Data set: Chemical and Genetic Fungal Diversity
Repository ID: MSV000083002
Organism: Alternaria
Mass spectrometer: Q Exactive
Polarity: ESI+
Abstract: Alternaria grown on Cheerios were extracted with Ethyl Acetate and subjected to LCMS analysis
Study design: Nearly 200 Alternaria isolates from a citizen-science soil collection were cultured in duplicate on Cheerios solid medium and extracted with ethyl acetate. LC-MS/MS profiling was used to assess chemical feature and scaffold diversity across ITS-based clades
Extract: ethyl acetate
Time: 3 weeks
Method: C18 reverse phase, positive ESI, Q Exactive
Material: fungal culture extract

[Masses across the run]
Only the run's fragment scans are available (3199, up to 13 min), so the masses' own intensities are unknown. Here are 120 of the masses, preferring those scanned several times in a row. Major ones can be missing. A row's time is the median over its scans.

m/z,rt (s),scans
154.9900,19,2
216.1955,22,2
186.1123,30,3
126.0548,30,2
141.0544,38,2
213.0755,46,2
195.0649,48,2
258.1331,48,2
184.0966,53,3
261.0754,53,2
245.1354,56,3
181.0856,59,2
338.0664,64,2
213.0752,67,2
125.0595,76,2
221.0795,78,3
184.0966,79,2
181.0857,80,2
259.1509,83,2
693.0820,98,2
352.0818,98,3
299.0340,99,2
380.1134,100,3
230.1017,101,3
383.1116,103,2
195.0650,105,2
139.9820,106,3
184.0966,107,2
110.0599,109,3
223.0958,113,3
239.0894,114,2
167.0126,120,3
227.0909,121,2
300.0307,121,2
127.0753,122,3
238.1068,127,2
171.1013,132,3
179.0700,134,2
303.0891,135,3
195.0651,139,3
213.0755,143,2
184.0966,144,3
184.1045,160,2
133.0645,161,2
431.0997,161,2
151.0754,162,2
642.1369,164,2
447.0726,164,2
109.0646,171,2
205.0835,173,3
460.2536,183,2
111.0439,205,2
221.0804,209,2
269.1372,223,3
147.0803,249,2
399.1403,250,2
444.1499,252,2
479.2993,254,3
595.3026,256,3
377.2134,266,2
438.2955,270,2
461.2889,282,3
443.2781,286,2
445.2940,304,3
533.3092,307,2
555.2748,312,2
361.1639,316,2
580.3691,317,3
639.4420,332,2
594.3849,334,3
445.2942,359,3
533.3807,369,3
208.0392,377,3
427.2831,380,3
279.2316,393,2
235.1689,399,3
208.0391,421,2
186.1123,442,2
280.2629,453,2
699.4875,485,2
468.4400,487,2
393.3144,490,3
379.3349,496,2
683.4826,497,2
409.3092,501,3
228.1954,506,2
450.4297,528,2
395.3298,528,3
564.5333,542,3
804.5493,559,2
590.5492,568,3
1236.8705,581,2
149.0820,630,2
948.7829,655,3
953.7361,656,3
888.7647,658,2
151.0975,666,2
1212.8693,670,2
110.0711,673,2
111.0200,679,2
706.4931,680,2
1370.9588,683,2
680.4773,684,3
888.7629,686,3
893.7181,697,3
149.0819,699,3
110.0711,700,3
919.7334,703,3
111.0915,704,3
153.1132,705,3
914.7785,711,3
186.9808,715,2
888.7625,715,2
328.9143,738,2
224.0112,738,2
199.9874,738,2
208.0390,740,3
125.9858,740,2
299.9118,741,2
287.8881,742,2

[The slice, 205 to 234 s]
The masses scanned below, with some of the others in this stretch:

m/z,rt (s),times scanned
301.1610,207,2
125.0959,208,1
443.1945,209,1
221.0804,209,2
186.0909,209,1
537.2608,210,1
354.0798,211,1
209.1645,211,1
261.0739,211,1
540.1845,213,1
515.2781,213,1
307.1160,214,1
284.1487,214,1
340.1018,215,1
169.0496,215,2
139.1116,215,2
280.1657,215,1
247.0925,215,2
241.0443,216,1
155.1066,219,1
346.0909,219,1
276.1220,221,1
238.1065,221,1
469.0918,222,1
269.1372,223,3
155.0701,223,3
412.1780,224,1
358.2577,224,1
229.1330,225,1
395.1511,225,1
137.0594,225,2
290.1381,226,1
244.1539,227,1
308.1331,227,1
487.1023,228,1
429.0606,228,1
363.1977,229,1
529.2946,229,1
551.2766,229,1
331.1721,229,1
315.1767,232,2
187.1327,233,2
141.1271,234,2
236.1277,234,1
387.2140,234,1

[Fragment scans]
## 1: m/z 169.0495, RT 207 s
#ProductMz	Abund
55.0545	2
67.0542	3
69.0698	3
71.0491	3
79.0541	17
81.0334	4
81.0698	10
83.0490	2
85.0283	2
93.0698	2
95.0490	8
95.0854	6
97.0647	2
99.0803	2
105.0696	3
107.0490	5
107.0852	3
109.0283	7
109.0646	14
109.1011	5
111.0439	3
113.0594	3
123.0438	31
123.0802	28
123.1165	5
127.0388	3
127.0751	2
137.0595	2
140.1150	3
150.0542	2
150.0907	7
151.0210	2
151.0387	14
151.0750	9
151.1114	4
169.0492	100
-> Likely formula C8H8O4 ([M+H]+, ion C8H9O4+).
Candidates for C8H8O4 [M+H]+, with the chance of each:
- Norcantharidin, O=C1OC(=O)C2C3CCC(O3)C12, p=0.09
- 5,7,9-trioxatricyclo[6.3.0.02,6]undec-10-en-4-one, O=C1CC2C(O1)OC1OC=CC12, p=0.04
- something else, p=0.87
Annotated peaks:
- 55.0545 C4H7+
- 67.0542 C5H7+
- 69.0698 C5H9+ (C3O4 lost)
- 71.0491 C4H7O+ (C4H2O3 lost)
- 79.0541 C6H7+ (C2H2O4 lost)
- 81.0334 C5H5O+ (C3H4O3 lost)
- 81.0698 C6H9+ (C2O4 lost)
- 83.0490 C5H7O+ (C3H2O3 lost)
- 85.0283 C4H5O2+ (C4H4O2 lost)
- 95.0490 C6H7O+ (C2H2O3 lost)
- 97.0647 C6H9O+ (C2O3 lost)
- 107.0490 C7H7O+ (CH2O3 lost)
- 109.0283 C6H5O2+ (C2H4O2 lost)
- 111.0439 C6H7O2+ (C2H2O2 lost)
- 113.0594 C6H9O2+ (C2O2 lost)
- 123.0438 C7H7O2+ (CH2O2 lost)
- 127.0388 C6H7O3+ (C2H2O lost)
- 151.0387 C8H7O3+ (H2O lost)
- 169.0492 C8H9O4+ precursor

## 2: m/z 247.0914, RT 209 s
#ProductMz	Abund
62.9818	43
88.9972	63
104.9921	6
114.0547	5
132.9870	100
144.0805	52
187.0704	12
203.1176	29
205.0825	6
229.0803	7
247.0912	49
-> Precursor loses C2H4O2 to 187.0704. By mass alone: 144.0805 C10H10N+. No confident formula. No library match.

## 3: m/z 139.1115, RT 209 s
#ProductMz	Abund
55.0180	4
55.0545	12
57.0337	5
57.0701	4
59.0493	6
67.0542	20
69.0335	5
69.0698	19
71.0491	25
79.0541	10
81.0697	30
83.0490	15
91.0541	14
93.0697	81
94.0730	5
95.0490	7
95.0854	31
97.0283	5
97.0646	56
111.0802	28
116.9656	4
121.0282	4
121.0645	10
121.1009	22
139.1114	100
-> Composition C9H15O+; not identified further.
Annotated peaks:
- 55.0180 C3H3O+ (C6H12 lost)
- 55.0545 C4H7+ (C5H8O lost)
- 57.0337 C3H5O+ (C6H10 lost)
- 57.0701 C4H9+ (C5H6O lost)
- 59.0493 C3H7O+ (C6H8 lost)
- 67.0542 C5H7+ (C4H8O lost)
- 69.0335 C4H5O+ (C5H10 lost)
- 69.0698 C5H9+ (C4H6O lost)
- 71.0491 C4H7O+ (C5H8 lost)
- 79.0541 C6H7+ (C3H8O lost)
- 81.0697 C6H9+ (C3H6O lost)
- 83.0490 C5H7O+ (C4H8 lost)
- 91.0541 C7H7+
- 93.0697 C7H9+ (C2H6O lost)
- 95.0490 C6H7O+ (C3H8 lost)
- 95.0854 C7H11+ (C2H4O lost)
- 97.0646 C6H9O+ (C3H6 lost)
- 111.0802 C7H11O+ (C2H4 lost)
- 121.1009 C9H13+ (H2O lost)
- 139.1114 C9H15O+ precursor

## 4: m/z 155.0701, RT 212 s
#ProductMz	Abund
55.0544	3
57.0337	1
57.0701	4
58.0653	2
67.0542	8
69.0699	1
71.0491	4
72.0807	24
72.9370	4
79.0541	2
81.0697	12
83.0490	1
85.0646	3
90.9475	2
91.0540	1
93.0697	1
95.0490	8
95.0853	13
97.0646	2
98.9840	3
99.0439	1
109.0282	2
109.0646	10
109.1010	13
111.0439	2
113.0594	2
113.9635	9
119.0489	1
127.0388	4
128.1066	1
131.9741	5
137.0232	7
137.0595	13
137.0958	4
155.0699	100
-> Composition C8H11O3+; not identified further.
Annotated peaks:
- 55.0544 C4H7+
- 57.0337 C3H5O+ (C5H6O2 lost)
- 57.0701 C4H9+ (C4H2O3 lost)
- 67.0542 C5H7+ (C3H4O3 lost)
- 69.0699 C5H9+ (C3H2O3 lost)
- 71.0491 C4H7O+ (C4H4O2 lost)
- 79.0541 C6H7+ (C2H4O3 lost)
- 81.0697 C6H9+ (C2H2O3 lost)
- 83.0490 C5H7O+ (C3H4O2 lost)
- 85.0646 C5H9O+ (C3H2O2 lost)
- 91.0540 C7H7+ (CH2O2 + H2O lost)
- 93.0697 C7H9+ (CH2O3 lost)
- 95.0490 C6H7O+ (C2H4O2 lost)
- 97.0646 C6H9O+ (C2H2O2 lost)
- 99.0439 C5H7O2+ (C3H4O lost)
- 109.0282 C6H5O2+ (C2H6O lost)
- 109.0646 C7H9O+ (CH2O2 lost)
- 111.0439 C6H7O2+ (C2H4O lost)
- 113.0594 C6H9O2+ (C2H2O lost)
- 119.0489 C8H7O+ (2 H2O lost)
- 127.0388 C6H7O3+ (C2H4 lost)
- 137.0595 C8H9O2+ (H2O lost)
- 155.0699 C8H11O3+ precursor

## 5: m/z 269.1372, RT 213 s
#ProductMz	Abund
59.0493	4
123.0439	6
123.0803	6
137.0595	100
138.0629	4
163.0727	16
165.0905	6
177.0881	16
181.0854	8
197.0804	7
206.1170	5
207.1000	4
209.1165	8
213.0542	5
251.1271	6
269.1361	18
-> Likely formula C14H20O5 ([M+H]+, ion C14H21O5+). A better scan would help confirm this.
Candidates for C14H20O5 [M+H]+, with the chance of each:
- COc1cc(C(C)=CC(C)(O)C(C)O)oc(=O)c1C, p=0.18
- COc1cc(C(C)(O)C=C(C)C(C)O)oc(=O)c1C, p=0.03
- something else, p=0.79
Annotated peaks:
- 59.0493 C3H7O+
- 123.0439 C7H7O2+
- 123.0803 C8H11O+
- 137.0595 C8H9O2+
- 165.0905 C10H13O2+
- 181.0854 C10H13O3+ (C4H8O2 lost)
- 197.0804 C10H13O4+ (C4H8O lost)
- 209.1165 C12H17O3+ (C2H4O2 lost)
- 251.1271 C14H19O4+ (H2O lost)
- 269.1361 C14H21O5+ precursor

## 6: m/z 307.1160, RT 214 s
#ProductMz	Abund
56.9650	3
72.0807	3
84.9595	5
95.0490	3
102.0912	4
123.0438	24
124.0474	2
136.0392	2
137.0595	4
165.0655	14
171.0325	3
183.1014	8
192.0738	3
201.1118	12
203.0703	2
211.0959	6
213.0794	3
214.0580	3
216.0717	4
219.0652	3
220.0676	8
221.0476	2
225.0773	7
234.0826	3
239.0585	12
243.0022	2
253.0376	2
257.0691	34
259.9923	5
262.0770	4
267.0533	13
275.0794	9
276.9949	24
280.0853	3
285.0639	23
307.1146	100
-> By mass alone: 123.0438 C7H7O2+, 102.0912 C5H12NO+, 95.0490 C6H7O+, 72.0807 C4H10N+. No confident formula. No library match.

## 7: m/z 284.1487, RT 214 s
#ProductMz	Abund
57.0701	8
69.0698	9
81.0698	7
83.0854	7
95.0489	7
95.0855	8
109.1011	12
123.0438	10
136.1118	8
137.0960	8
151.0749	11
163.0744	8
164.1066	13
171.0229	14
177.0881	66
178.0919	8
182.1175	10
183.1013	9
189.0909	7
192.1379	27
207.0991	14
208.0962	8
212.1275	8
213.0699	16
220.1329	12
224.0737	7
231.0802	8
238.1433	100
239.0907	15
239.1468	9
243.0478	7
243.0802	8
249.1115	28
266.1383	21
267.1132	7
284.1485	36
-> Ion formula probably C14H22NO5+.
Annotated peaks:
- 57.0701 C4H9+
- 69.0698 C5H9+
- 81.0698 C6H9+
- 83.0854 C6H11+
- 95.0489 C6H7O+
- 95.0855 C7H11+
- 109.1011 C8H13+
- 123.0438 C7H7O2+
- 136.1118 C9H14N+
- 137.0960 C9H13O+
- 151.0749 C9H11O2+
- 163.0744 C10H11O2+
- 164.1066 C10H14NO+
- 182.1175 C10H16NO2+
- 183.1013 C10H15O3+
- 189.0909 C12H13O2+
- 192.1379 C12H18NO+ (C2H4O4 lost)
- 208.0962 C11H14NO3+ (C3H8O2 lost)
- 212.1275 C11H18NO3+ (C3H4O2 lost)
- 220.1329 C13H18NO2+ (CH2O2 + H2O lost)
- 238.1433 C13H20NO3+ (CH2O2 lost)
- 239.0907 C12H15O5+ (C2H7N lost)
- 249.1115 C14H17O4+ (H2O + NH3 lost)
- 266.1383 C14H20NO4+ (H2O lost)
- 284.1485 C14H22NO5+ precursor

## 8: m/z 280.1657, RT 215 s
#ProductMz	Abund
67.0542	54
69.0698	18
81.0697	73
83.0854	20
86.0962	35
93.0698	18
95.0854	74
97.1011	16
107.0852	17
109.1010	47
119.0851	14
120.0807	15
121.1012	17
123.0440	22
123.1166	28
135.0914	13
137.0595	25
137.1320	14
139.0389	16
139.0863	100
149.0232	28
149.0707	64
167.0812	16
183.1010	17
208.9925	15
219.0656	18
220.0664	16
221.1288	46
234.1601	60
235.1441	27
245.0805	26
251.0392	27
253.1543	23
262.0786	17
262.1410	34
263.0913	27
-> Precursor loses HCN to 253.1543, CH3NO to 235.1441, CH2O2 to 234.1601. By mass alone: 167.0812 C8H11N2O2+, 139.0863 C7H11N2O+, 139.0389 C7H7O3+, 137.1320 C10H17+, 135.0914 C8H11N2+, 123.1166 C9H15+, 123.0440 C7H7O2+, 121.1012 C9H13+, 120.0807 C8H10N+, 119.0851 C9H11+, 109.1010 C8H13+, 107.0852 C8H11+, 97.1011 C7H13+, 95.0854 C7H11+, 93.0698 C7H9+, 86.0962 C5H12N+, 83.0854 C6H11+, 81.0697 C6H9+, 69.0698 C5H9+, 67.0542 C5H7+. Often a marker: 86.0962 (leucine or isoleucine immonium); isomers are possible. Ranked ion formulas (unconfirmed): C14H22N3O3+, score 0.34. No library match.

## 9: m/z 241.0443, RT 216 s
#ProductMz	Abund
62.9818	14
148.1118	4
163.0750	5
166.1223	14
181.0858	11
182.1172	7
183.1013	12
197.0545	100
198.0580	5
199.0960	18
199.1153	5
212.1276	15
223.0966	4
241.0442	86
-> Precursor loses CO2 to 197.0545. No confident formula. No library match.

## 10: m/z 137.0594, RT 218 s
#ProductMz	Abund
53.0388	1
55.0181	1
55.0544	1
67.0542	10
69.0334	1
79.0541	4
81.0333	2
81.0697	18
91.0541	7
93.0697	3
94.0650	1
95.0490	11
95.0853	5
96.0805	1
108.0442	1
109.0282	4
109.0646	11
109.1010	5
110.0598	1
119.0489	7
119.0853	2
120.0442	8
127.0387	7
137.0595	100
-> Composition C8H9O2+; not identified further.
Annotated peaks:
- 53.0388 C4H5+ (C4H4O2 lost)
- 55.0181 C3H3O+ (C5H6O lost)
- 55.0544 C4H7+ (C4H2O2 lost)
- 67.0542 C5H7+ (C3H2O2 lost)
- 69.0334 C4H5O+ (C4H4O lost)
- 79.0541 C6H7+ (C2H2O2 lost)
- 81.0333 C5H5O+ (C3H4O lost)
- 81.0697 C6H9+ (C2O2 lost)
- 91.0541 C7H7+ (CH2O2 lost)
- 93.0697 C7H9+ (CO2 lost)
- 95.0490 C6H7O+ (C2H2O lost)
- 109.0282 C6H5O2+ (C2H4 lost)
- 109.0646 C7H9O+ (CO lost)
- 119.0489 C8H7O+ (H2O lost)
- 137.0595 C8H9O2+ precursor

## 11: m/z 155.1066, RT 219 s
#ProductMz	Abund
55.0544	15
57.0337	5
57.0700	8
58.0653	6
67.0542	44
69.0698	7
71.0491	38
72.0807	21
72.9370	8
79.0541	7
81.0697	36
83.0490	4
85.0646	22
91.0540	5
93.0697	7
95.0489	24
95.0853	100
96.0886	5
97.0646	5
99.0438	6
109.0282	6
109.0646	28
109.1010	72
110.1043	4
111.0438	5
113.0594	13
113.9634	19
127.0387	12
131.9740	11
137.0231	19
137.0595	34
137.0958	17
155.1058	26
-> Likely formula C9H14O2 ([M+H]+, ion C9H15O2+).
Candidates for C9H14O2 [M+H]+, with the chance of each:
- 5-pent-1-enyloxolan-2-one, CCCC=CC1CCC(=O)O1, p=0.15
- something else, p=0.85
Annotated peaks:
- 55.0544 C4H7+
- 57.0337 C3H5O+ (C6H10O lost)
- 57.0700 C4H9+ (C5H6O2 lost)
- 67.0542 C5H7+ (C4H8O2 lost)
- 69.0698 C5H9+ (C4H6O2 lost)
- 71.0491 C4H7O+ (C5H8O lost)
- 79.0541 C6H7+ (C3H8O2 lost)
- 81.0697 C6H9+ (C3H6O2 lost)
- 83.0490 C5H7O+ (C4H8O lost)
- 85.0646 C5H9O+ (C4H6O lost)
- 91.0540 C7H7+
- 93.0697 C7H9+ (C2H6O2 lost)
- 95.0489 C6H7O+ (C3H8O lost)
- 95.0853 C7H11+ (C2H4O2 lost)
- 97.0646 C6H9O+ (C3H6O lost)
- 99.0438 C5H7O2+ (C4H8 lost)
- 109.0646 C7H9O+ (C2H6O lost)
- 109.1010 C8H13+ (CH2O2 lost)
- 111.0438 C6H7O2+ (C3H8 lost)
- 113.0594 C6H9O2+ (C3H6 lost)
- 137.0958 C9H13O+ (H2O lost)
- 155.1058 C9H15O2+ precursor

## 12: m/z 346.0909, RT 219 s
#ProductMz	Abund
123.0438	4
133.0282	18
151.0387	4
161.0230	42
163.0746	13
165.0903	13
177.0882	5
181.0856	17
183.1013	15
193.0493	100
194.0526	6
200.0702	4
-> Composition C17H16NO7+; not identified further.
Annotated peaks:
- 123.0438 C7H7O2+
- 133.0282 C8H5O2+
- 151.0387 C8H7O3+
- 161.0230 C9H5O3+
- 163.0746 C10H11O2+
- 193.0493 C10H9O4+
- 200.0702 C12H10NO2+

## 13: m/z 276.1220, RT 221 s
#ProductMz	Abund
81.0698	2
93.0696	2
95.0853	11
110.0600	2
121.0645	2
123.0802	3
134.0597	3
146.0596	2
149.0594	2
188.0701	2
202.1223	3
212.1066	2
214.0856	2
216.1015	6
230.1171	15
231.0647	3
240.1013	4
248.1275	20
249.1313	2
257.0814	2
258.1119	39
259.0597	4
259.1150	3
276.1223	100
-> Likely formula C15H17NO4 ([M+H]+, ion C15H18NO4+).
Annotated peaks:
- 81.0698 C6H9+
- 93.0696 C7H9+
- 95.0853 C7H11+
- 110.0600 C6H8NO+
- 121.0645 C8H9O+
- 123.0802 C8H11O+
- 134.0597 C8H8NO+
- 146.0596 C9H8NO+
- 149.0594 C9H9O2+
- 188.0701 C11H10NO2+ (C4H8O2 lost)
- 202.1223 C13H16NO+ (C2H2O3 lost)
- 212.1066 C14H14NO+ (CH2O2 + H2O lost)
- 214.0856 C13H12NO2+ (C2H6O2 lost)
- 216.1015 C13H14NO2+ (C2H4O2 lost)
- 230.1171 C14H16NO2+ (CH2O2 lost)
- 231.0647 C13H11O4+ (C2H7N lost)
- 240.1013 C15H14NO2+ (2 H2O lost)
- 248.1275 C14H18NO3+ (CO lost)
- 258.1119 C15H16NO3+ (H2O lost)
- 276.1223 C15H18NO4+ precursor

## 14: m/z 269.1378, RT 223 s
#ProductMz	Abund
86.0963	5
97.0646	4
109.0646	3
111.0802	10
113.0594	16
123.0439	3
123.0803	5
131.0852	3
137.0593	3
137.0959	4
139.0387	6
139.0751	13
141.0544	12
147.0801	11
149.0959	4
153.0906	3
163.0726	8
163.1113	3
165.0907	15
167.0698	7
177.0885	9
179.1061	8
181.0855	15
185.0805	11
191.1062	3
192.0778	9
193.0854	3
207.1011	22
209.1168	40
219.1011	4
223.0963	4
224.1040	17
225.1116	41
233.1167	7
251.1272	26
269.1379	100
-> Formula only (level 4): ion C14H21O5+; adduct uncertain.
Annotated peaks:
- 97.0646 C6H9O+
- 109.0646 C7H9O+
- 111.0802 C7H11O+
- 113.0594 C6H9O2+
- 123.0439 C7H7O2+
- 123.0803 C8H11O+
- 131.0852 C10H11+
- 137.0593 C8H9O2+
- 137.0959 C9H13O+
- 139.0387 C7H7O3+
- 139.0751 C8H11O2+
- 141.0544 C7H9O3+
- 147.0801 C10H11O+
- 149.0959 C10H13O+
- 153.0906 C9H13O2+
- 163.1113 C11H15O+
- 165.0907 C10H13O2+
- 167.0698 C9H11O3+
- 179.1061 C11H15O2+ (C3H6O3 lost)
- 181.0855 C10H13O3+ (C4H8O2 lost)
- 185.0805 C9H13O4+ (C5H8O lost)
- 191.1062 C12H15O2+ (C2H6O3 lost)
- 192.0778 C11H12O3+•
- 193.0854 C11H13O3+ (C3H8O2 lost)
- 207.1011 C12H15O3+ (C2H6O2 lost)
- 209.1168 C12H17O3+ (C2H4O2 lost)
- 219.1011 C13H15O3+
- 223.0963 C12H15O4+ (C2H6O lost)
- 224.1040 C12H16O4+•
- 225.1116 C12H17O4+ (C2H4O lost)
- 233.1167 C14H17O3+ (2 H2O lost)
- 251.1272 C14H19O4+ (H2O lost)
- 269.1379 C14H21O5+ precursor

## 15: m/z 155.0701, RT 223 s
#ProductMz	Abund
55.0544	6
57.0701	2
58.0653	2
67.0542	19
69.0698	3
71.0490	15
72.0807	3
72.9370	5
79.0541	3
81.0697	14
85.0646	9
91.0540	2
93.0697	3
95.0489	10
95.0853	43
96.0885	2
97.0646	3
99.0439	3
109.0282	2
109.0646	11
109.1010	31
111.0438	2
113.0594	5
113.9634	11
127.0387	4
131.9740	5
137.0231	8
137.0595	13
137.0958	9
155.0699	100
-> Composition C8H11O3+; not identified further. Possibly formed in the source.
Annotated peaks:
- 55.0544 C4H7+
- 57.0701 C4H9+ (C4H2O3 lost)
- 67.0542 C5H7+ (C3H4O3 lost)
- 69.0698 C5H9+ (C3H2O3 lost)
- 71.0490 C4H7O+ (C4H4O2 lost)
- 79.0541 C6H7+ (C2H4O3 lost)
- 81.0697 C6H9+ (C2H2O3 lost)
- 85.0646 C5H9O+ (C3H2O2 lost)
- 91.0540 C7H7+ (CH2O2 + H2O lost)
- 93.0697 C7H9+ (CH2O3 lost)
- 95.0489 C6H7O+ (C2H4O2 lost)
- 97.0646 C6H9O+ (C2H2O2 lost)
- 99.0439 C5H7O2+ (C3H4O lost)
- 109.0282 C6H5O2+ (C2H6O lost)
- 109.0646 C7H9O+ (CH2O2 lost)
- 111.0438 C6H7O2+ (C2H4O lost)
- 113.0594 C6H9O2+ (C2H2O lost)
- 127.0387 C6H7O3+ (C2H4 lost)
- 137.0595 C8H9O2+ (H2O lost)
- 155.0699 C8H11O3+ precursor

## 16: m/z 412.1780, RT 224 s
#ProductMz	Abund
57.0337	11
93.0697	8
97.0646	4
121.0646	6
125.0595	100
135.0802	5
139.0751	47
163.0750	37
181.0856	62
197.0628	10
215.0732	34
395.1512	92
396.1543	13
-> Likely formula C20H26O6S ([M+NH4]+, ion C20H30NO6S+).
Annotated peaks:
- 57.0337 C3H5O+
- 93.0697 C7H9+
- 97.0646 C6H9O+
- 121.0646 C8H9O+
- 125.0595 C7H9O2+
- 135.0802 C9H11O+
- 139.0751 C8H11O2+
- 163.0750 C10H11O2+
- 181.0856 C10H13O3+
- 197.0628 C10H13O2S+
- 215.0732 C10H15O3S+
- 395.1512 C20H27O6S+ (NH3 lost)

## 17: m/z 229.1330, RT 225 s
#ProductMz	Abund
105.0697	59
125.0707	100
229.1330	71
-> Likely formula C14H16N2O ([M+H]+, ion C14H17N2O+).
Annotated peaks:
- 105.0697 C8H9+
- 125.0707 C6H9N2O+
- 229.1330 C14H17N2O+ precursor

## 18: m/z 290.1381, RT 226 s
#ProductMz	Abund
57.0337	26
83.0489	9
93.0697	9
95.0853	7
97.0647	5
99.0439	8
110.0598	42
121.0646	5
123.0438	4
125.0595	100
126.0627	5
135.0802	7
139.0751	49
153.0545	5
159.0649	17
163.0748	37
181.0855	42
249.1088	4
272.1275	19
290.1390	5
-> Likely formula C16H19NO4 ([M+H]+, ion C16H20NO4+).
Annotated peaks:
- 57.0337 C3H5O+
- 83.0489 C5H7O+
- 93.0697 C7H9+
- 95.0853 C7H11+
- 97.0647 C6H9O+
- 99.0439 C5H7O2+
- 110.0598 C6H8NO+
- 121.0646 C8H9O+
- 123.0438 C7H7O2+
- 125.0595 C7H9O2+
- 135.0802 C9H11O+
- 139.0751 C8H11O2+
- 153.0545 C8H9O3+
- 159.0649 C7H11O4+
- 163.0748 C10H11O2+
- 181.0855 C10H13O3+
- 272.1275 C16H18NO3+ (H2O lost)
- 290.1390 C16H20NO4+ precursor

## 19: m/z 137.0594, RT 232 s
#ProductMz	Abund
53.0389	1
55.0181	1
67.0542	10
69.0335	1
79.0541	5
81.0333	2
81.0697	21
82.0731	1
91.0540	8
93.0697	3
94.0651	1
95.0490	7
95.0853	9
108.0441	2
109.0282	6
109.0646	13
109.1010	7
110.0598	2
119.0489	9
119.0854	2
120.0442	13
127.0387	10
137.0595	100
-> Composition C8H9O2+; not identified further.
Annotated peaks:
- 53.0389 C4H5+ (C4H4O2 lost)
- 55.0181 C3H3O+ (C5H6O lost)
- 67.0542 C5H7+ (C3H2O2 lost)
- 69.0335 C4H5O+ (C4H4O lost)
- 79.0541 C6H7+ (C2H2O2 lost)
- 81.0333 C5H5O+ (C3H4O lost)
- 81.0697 C6H9+ (C2O2 lost)
- 91.0540 C7H7+ (CH2O2 lost)
- 93.0697 C7H9+ (CO2 lost)
- 95.0490 C6H7O+ (C2H2O lost)
- 109.0282 C6H5O2+ (C2H4 lost)
- 109.0646 C7H9O+ (CO lost)
- 119.0489 C8H7O+ (H2O lost)
- 137.0595 C8H9O2+ precursor

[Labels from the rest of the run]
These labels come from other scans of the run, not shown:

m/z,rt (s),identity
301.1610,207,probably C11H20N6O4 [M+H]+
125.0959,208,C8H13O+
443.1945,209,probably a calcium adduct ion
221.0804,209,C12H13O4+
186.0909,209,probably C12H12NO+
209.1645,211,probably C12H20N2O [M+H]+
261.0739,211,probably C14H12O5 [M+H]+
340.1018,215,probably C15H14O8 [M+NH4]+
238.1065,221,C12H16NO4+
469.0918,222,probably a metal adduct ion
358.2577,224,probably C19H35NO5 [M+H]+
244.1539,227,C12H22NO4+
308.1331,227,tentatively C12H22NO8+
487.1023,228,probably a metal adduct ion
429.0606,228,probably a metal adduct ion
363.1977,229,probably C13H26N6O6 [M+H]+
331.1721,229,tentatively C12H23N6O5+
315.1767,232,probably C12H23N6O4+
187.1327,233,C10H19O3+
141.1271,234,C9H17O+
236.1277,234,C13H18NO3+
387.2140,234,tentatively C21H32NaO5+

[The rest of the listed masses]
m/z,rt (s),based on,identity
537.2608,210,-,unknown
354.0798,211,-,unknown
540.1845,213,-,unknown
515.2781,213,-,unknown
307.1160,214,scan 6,unknown
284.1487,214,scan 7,tentatively C14H22NO5+
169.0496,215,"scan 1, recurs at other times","probably C8H8O4 [M+H]+ (perhaps background, or a peak's tail)"
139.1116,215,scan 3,C9H15O+
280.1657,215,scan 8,unknown
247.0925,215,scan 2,unknown
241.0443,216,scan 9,unknown
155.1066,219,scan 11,probably C9H14O2 [M+H]+
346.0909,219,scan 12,C17H16NO7+
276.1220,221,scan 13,probably C15H17NO4 [M+H]+
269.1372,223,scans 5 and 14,probably C14H20O5 [M+H]+
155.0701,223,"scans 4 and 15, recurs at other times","C8H11O3+ (perhaps background, or a peak's tail)"
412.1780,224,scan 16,probably C20H26O6S [M+NH4]+
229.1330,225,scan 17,probably C14H16N2O [M+H]+
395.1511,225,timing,probably [M+H]+ of the molecule that gives 412.1780 (C20H26O6S)
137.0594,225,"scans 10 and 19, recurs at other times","C8H9O2+ (perhaps background, or a peak's tail)"
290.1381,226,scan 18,probably C16H19NO4 [M+H]+
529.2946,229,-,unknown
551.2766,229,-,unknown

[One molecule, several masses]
- At 224 s, 2 masses probably come from one molecule, C20H26O6S: 412.1780 [M+NH4]+ and 395.1511 [M+H]+.